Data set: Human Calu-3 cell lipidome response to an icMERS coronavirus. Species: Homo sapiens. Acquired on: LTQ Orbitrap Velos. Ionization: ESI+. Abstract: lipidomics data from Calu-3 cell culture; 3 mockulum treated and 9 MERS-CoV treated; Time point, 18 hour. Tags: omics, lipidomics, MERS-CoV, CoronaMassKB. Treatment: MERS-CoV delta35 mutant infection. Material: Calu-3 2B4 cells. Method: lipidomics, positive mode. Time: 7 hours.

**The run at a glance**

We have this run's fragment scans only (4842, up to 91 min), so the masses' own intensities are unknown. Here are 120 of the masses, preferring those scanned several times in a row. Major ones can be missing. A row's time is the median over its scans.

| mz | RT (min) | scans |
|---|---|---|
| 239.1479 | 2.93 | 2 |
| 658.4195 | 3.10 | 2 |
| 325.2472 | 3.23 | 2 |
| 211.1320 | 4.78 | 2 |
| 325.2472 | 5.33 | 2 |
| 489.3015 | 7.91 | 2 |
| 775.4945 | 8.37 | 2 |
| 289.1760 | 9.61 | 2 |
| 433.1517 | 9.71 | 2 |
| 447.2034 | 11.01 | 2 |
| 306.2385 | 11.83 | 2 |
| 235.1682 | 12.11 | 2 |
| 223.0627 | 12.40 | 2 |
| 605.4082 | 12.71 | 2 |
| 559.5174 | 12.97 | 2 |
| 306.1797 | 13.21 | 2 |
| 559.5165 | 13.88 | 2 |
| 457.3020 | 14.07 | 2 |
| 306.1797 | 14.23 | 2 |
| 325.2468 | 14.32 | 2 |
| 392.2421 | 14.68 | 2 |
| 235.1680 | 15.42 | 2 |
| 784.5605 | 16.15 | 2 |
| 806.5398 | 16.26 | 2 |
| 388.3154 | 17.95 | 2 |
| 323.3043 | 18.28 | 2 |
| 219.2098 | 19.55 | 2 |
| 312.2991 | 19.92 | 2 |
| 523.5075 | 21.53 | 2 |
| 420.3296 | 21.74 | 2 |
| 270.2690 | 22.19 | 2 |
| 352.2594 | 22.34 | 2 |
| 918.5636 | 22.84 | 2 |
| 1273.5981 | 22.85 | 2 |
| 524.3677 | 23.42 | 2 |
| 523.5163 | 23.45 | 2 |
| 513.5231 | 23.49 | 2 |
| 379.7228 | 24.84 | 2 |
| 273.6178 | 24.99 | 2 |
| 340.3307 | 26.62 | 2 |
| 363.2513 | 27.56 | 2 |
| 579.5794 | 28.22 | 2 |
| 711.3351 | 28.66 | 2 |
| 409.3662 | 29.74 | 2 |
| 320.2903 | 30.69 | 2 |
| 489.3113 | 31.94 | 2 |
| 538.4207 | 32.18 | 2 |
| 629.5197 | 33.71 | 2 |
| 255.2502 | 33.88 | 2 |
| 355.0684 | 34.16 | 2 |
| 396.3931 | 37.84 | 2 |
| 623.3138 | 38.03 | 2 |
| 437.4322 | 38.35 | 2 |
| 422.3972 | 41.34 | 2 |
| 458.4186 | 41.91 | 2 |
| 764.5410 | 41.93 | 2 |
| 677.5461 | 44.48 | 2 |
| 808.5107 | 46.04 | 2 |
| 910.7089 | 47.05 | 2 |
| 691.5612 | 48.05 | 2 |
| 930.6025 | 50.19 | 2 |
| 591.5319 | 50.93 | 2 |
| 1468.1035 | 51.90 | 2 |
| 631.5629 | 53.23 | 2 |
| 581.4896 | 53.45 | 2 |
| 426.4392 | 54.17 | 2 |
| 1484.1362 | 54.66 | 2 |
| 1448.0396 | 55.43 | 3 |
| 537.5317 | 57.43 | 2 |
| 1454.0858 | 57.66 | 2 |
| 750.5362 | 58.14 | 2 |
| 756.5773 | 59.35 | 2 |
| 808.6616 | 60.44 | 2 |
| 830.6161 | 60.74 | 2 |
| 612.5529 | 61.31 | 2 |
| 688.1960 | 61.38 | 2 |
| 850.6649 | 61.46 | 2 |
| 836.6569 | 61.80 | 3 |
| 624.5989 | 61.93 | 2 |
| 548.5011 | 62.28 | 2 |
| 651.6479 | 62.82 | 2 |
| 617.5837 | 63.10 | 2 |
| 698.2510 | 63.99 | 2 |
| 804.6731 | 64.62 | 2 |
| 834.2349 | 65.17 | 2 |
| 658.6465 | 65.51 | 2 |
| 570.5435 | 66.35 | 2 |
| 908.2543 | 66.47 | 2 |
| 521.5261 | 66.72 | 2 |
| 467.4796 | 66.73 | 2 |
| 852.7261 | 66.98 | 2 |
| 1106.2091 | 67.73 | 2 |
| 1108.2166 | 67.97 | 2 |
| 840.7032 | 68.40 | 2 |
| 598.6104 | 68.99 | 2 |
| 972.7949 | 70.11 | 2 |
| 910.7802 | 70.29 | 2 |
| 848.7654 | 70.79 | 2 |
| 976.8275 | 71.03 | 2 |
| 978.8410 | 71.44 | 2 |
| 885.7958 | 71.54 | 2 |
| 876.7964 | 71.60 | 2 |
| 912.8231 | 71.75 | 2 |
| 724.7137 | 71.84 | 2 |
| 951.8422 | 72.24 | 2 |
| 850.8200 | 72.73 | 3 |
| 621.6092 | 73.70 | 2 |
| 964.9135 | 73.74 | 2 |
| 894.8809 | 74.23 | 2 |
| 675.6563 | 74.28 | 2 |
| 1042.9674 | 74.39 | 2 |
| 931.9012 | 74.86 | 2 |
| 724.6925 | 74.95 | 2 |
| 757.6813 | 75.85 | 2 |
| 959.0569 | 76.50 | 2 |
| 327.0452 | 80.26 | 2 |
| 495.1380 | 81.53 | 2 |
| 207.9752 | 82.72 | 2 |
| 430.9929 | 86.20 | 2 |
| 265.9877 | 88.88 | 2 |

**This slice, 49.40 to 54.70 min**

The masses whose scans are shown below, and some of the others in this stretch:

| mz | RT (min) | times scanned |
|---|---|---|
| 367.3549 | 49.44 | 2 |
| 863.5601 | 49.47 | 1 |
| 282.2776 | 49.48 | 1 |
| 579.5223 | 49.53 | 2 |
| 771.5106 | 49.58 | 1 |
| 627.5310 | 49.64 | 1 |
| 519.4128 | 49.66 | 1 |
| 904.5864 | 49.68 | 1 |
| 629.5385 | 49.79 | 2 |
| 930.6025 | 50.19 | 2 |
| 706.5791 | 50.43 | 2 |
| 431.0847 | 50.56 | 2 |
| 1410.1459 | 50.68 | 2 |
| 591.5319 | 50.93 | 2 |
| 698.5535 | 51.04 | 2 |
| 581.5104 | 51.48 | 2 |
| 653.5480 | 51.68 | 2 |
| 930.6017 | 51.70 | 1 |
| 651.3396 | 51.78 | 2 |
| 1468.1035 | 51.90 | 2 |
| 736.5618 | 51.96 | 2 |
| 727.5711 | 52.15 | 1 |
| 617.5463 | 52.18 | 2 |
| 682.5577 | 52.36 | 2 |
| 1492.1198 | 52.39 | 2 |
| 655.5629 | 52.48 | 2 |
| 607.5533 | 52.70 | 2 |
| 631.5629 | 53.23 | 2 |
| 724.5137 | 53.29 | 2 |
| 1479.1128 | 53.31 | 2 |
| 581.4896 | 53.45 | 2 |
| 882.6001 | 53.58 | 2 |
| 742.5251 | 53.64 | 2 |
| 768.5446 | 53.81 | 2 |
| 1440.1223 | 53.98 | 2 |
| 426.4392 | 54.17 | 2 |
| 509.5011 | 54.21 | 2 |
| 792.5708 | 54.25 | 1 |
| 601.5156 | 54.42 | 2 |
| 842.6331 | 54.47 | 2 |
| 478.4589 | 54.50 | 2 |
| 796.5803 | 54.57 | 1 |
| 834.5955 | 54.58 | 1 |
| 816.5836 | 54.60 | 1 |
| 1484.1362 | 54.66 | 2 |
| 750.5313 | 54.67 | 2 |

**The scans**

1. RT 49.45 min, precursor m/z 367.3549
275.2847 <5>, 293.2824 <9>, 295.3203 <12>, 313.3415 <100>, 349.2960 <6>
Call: Ion formula probably C24H47O2+. This scan alone may not settle the call. Much of the strong signal is not assigned to this ion.

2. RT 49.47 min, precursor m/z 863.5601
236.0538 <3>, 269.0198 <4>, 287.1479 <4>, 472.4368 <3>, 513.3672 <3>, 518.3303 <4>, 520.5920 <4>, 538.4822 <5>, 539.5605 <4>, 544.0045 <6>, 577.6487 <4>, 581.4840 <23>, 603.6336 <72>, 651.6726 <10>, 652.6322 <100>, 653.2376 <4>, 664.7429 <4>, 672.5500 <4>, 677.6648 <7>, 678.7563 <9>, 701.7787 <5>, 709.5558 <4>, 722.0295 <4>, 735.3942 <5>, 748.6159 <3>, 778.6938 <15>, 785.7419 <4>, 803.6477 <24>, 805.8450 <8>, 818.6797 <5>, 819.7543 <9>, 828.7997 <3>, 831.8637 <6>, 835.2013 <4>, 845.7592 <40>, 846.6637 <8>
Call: Ion formula probably C45H84O13P+. This scan alone may not settle the call.

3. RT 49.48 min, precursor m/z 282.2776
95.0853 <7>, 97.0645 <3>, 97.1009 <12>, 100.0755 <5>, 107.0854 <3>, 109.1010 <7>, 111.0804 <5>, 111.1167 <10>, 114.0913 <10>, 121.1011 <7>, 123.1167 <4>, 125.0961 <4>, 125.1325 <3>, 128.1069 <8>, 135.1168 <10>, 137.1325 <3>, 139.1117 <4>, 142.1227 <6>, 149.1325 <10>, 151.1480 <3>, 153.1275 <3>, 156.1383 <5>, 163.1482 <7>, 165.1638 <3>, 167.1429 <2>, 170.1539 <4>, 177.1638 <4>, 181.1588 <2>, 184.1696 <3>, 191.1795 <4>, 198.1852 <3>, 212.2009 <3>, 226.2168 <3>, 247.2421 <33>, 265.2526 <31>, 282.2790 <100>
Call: Tentatively the lipid FA 18:1 amide (C18H35NO, [M+H]+). Confidence 0.61.
Peak formulas, by exact mass:
95.0853 C7H11+
97.0645 C6H9O+
97.1009 C7H13+
100.0755 C5H10NO+
107.0854 C8H11+
109.1010 C8H13+
111.0804 C7H11O+
111.1167 C8H15+
114.0913 C6H12NO+
121.1011 C9H13+
123.1167 C9H15+
125.0961 C8H13O+
125.1325 C9H17+
128.1069 C7H14NO+
135.1168 C10H15+
137.1325 C10H17+
139.1117 C9H15O+
142.1227 C8H16NO+
149.1325 C11H17+
151.1480 C11H19+
153.1275 C10H17O+
156.1383 C9H18NO+
165.1638 C12H21+
167.1429 C11H19O+
170.1539 C10H20NO+
181.1588 C12H21O+
184.1696 C11H22NO+
198.1852 C12H24NO+
212.2009 C13H26NO+
226.2168 C14H28NO+
247.2421 C18H31+
265.2526 C18H33O+
282.2790 precursor

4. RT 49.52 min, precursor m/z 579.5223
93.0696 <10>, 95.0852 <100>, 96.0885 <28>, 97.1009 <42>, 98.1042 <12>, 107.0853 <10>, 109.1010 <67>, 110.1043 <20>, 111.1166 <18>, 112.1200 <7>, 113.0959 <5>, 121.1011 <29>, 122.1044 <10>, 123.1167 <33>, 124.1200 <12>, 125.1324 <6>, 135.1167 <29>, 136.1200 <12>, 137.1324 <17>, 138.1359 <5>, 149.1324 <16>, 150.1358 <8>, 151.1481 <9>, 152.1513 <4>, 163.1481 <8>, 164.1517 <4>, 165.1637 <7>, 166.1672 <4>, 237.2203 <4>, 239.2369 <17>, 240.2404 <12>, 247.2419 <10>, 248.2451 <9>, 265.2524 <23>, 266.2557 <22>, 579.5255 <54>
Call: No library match. Tentative formulas, best first: C39H67N2O+ 0.14. Small ions: 165.1637 C12H21+, 163.1481 C12H19+, 151.1481 C11H19+, 149.1324 C11H17+, 137.1324 C10H17+, 135.1167 C10H15+, 125.1324 C9H17+, 123.1167 C9H15+, 121.1011 C9H13+, 111.1166 C8H15+, 109.1010 C8H13+, 107.0853 C8H11+, 97.1009 C7H13+, 95.0852 C7H11+, 93.0696 C7H9+.

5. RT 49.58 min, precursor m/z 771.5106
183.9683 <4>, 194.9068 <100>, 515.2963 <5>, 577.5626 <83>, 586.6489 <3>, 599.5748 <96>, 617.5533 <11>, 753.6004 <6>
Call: Ion formula probably C42H76O10P+. This scan alone may not settle the call. Much of the strong signal is not assigned to this ion.

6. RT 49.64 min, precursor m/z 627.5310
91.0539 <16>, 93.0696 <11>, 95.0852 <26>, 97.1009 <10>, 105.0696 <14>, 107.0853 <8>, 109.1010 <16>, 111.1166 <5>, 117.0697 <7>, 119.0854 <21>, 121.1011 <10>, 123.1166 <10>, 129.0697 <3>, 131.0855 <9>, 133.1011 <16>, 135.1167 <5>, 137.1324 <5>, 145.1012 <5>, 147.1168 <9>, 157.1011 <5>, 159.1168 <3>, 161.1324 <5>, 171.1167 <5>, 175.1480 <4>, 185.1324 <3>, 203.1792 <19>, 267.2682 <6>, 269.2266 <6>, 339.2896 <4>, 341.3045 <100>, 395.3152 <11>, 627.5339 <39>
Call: Ion formula probably C41H71O4+.
Peak formulas, by exact mass:
91.0539 C7H7+
93.0696 C7H9+
95.0852 C7H11+
97.1009 C7H13+
105.0696 C8H9+
107.0853 C8H11+
109.1010 C8H13+
111.1166 C8H15+
117.0697 C9H9+
119.0854 C9H11+
121.1011 C9H13+
123.1166 C9H15+
131.0855 C10H11+
133.1011 C10H13+
135.1167 C10H15+
137.1324 C10H17+
145.1012 C11H13+
147.1168 C11H15+
157.1011 C12H13+
161.1324 C12H17+
171.1167 C13H15+
203.1792 C15H23+
267.2682 C18H35O+
269.2266 C20H29+
341.3045 C21H41O3+
395.3152 C24H43O4+
627.5339 precursor

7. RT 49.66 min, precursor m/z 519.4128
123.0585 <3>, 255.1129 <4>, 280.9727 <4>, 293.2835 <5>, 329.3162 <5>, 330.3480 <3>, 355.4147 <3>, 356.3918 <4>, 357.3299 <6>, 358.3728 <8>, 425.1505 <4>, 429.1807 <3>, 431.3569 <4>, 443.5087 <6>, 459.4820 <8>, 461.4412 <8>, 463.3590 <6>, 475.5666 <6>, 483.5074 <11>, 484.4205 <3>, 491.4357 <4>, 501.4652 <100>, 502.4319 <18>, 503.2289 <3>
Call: Ion formula probably C31H55N2O4+. This scan alone may not settle the call.

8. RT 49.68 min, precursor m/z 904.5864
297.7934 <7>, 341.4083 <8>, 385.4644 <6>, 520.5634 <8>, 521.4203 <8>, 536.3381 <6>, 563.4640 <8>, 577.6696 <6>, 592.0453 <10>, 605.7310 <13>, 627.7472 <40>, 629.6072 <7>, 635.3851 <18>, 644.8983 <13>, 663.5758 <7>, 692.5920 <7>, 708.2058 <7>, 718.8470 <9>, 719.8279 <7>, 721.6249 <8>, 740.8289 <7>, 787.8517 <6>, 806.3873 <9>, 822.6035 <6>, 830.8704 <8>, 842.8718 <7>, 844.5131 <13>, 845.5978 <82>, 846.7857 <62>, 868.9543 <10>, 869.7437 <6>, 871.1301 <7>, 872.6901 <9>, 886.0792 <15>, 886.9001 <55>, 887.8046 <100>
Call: Ion formula probably C47H87NO13P+.

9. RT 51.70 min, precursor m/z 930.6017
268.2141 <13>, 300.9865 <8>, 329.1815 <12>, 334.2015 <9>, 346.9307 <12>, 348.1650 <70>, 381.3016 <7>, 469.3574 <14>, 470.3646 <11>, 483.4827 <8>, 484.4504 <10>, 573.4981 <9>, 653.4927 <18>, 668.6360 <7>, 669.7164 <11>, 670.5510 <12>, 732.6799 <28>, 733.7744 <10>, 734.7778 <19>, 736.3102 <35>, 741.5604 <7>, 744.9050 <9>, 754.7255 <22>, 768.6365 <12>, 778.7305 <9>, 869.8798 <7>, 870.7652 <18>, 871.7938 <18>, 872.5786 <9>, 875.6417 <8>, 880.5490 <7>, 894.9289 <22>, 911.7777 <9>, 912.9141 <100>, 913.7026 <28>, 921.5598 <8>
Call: Ion formula probably C49H89NO13P+. Much of the strong signal is not assigned to this ion.

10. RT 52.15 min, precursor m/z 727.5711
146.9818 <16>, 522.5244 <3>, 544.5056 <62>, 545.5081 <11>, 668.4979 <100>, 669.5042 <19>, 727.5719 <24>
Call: Likely formula C39H81N2O6P ([M+Na]+, ion C39H81N2NaO6P+). Confidence 0.87.
Peak formulas, by exact mass:
146.9818 C2H5NaO4P+
668.4979 C36H72NNaO6P+
727.5719 precursor

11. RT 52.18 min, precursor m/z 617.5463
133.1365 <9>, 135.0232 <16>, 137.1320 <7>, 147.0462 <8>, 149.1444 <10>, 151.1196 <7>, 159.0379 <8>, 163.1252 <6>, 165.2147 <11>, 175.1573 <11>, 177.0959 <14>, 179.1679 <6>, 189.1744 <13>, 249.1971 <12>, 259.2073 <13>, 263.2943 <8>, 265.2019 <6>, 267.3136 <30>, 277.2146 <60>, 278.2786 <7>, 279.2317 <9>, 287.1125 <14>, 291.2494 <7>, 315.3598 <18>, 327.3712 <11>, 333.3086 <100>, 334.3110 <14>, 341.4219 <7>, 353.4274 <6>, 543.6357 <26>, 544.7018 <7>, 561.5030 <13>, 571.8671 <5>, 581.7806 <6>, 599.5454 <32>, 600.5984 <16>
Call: Ion formula probably C40H73O4+.

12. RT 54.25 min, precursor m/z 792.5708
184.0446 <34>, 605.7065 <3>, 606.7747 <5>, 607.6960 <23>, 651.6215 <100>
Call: Ion formula probably C42H83NO10P+.

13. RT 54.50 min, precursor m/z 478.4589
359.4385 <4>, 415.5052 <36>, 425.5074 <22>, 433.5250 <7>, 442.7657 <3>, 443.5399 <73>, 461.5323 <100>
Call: Composition C31H60NO2+; not identified further. This scan alone may not settle the call. Much of the strong signal is not assigned to this ion.

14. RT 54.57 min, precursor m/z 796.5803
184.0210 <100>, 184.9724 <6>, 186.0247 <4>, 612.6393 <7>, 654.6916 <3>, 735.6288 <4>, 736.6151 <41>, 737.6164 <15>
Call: Ion formula probably C45H83NO8P+.

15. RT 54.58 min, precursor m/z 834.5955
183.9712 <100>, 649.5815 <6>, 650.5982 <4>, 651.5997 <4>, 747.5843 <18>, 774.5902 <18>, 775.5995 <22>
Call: Ion formula probably C48H85NO8P+. This scan alone may not settle the call. Much of the strong signal is not assigned to this ion.

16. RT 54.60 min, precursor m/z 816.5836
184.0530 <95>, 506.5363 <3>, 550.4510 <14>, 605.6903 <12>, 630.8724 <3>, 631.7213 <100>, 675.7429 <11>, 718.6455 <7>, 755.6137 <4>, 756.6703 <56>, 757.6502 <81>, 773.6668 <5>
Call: Ion formula probably C46H84NNaO7P+. This ion alone may not settle the call. Much of the strong signal is not assigned to this ion.

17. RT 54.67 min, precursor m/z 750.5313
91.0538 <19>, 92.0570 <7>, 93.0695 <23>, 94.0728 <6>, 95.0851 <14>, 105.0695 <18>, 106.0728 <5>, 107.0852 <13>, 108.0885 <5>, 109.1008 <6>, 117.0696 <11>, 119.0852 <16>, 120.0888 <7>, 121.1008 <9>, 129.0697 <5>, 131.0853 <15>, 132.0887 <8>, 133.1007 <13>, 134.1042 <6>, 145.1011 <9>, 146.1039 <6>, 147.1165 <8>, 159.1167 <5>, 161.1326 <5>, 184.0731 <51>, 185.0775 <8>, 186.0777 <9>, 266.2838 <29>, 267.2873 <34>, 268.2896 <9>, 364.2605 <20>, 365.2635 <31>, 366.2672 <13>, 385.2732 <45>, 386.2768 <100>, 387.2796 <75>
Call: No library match. No formula scored well. Small ions: 159.1167 C12H15+, 147.1165 C11H15+, 145.1011 C11H13+, 133.1007 C10H13+, 131.0853 C10H11+, 121.1008 C9H13+, 119.0852 C9H11+, 117.0696 C9H9+, 109.1008 C8H13+, 107.0852 C8H11+, 105.0695 C8H9+, 95.0851 C7H11+, 93.0695 C7H9+, 91.0538 C7H7+.

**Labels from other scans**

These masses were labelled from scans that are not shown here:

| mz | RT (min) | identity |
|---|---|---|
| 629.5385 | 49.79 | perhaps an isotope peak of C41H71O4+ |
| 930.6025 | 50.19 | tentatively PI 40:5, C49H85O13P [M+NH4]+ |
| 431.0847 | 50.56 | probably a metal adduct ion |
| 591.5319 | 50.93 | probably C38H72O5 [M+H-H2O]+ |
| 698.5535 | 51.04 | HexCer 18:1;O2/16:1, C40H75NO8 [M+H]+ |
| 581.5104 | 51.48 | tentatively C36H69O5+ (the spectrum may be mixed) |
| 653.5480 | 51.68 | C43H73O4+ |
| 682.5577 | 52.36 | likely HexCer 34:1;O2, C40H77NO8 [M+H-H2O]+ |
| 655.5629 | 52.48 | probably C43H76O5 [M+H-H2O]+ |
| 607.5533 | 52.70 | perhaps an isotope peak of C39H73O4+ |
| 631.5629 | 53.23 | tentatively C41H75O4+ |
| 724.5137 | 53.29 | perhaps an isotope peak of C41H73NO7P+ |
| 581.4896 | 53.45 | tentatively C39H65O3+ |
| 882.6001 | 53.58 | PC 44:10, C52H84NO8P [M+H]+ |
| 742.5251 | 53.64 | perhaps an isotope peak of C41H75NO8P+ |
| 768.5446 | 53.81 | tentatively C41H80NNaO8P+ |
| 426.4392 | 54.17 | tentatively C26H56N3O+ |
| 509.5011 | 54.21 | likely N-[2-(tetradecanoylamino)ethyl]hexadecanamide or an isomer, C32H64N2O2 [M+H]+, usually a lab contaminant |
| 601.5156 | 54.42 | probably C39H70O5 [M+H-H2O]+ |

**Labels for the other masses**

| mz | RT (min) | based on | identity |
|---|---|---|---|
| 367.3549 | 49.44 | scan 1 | tentatively C24H47O2+ (the spectrum may be mixed) |
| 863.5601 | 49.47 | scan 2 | tentatively C45H84O13P+ |
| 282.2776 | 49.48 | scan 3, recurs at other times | tentatively FA 18:1 amide, C18H35NO [M+H]+, usually a lab contaminant (perhaps background, or a peak's tail) |
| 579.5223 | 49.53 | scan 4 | unknown |
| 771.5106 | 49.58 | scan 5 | tentatively C42H76O10P+ (the spectrum may be mixed) |
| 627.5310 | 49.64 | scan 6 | tentatively C41H71O4+ |
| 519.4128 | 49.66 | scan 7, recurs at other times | tentatively C31H55N2O4+ (perhaps background, or a peak's tail) |
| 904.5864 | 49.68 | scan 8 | tentatively C47H87NO13P+ |
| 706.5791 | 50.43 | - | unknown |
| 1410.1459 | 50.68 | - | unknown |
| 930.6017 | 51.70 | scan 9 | tentatively C49H89NO13P+ (the spectrum may be mixed) |
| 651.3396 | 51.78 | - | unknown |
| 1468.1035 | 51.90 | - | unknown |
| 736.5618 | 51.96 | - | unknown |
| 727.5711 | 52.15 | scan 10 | probably C39H81N2O6P [M+Na]+ |
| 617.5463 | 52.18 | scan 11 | tentatively C40H73O4+ |
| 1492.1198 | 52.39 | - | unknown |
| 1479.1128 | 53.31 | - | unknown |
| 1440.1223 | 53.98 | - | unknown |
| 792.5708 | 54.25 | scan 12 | tentatively C42H83NO10P+ |
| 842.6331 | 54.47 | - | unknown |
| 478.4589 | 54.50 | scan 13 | probably C31H60NO2+ (the spectrum may be mixed) |
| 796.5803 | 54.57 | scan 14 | tentatively C45H83NO8P+ |
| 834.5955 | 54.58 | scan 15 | tentatively C48H85NO8P+ (the spectrum may be mixed) |
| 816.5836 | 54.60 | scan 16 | tentatively C46H84NNaO7P+ (the spectrum may be mixed) |
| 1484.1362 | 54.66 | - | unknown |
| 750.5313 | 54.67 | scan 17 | unknown |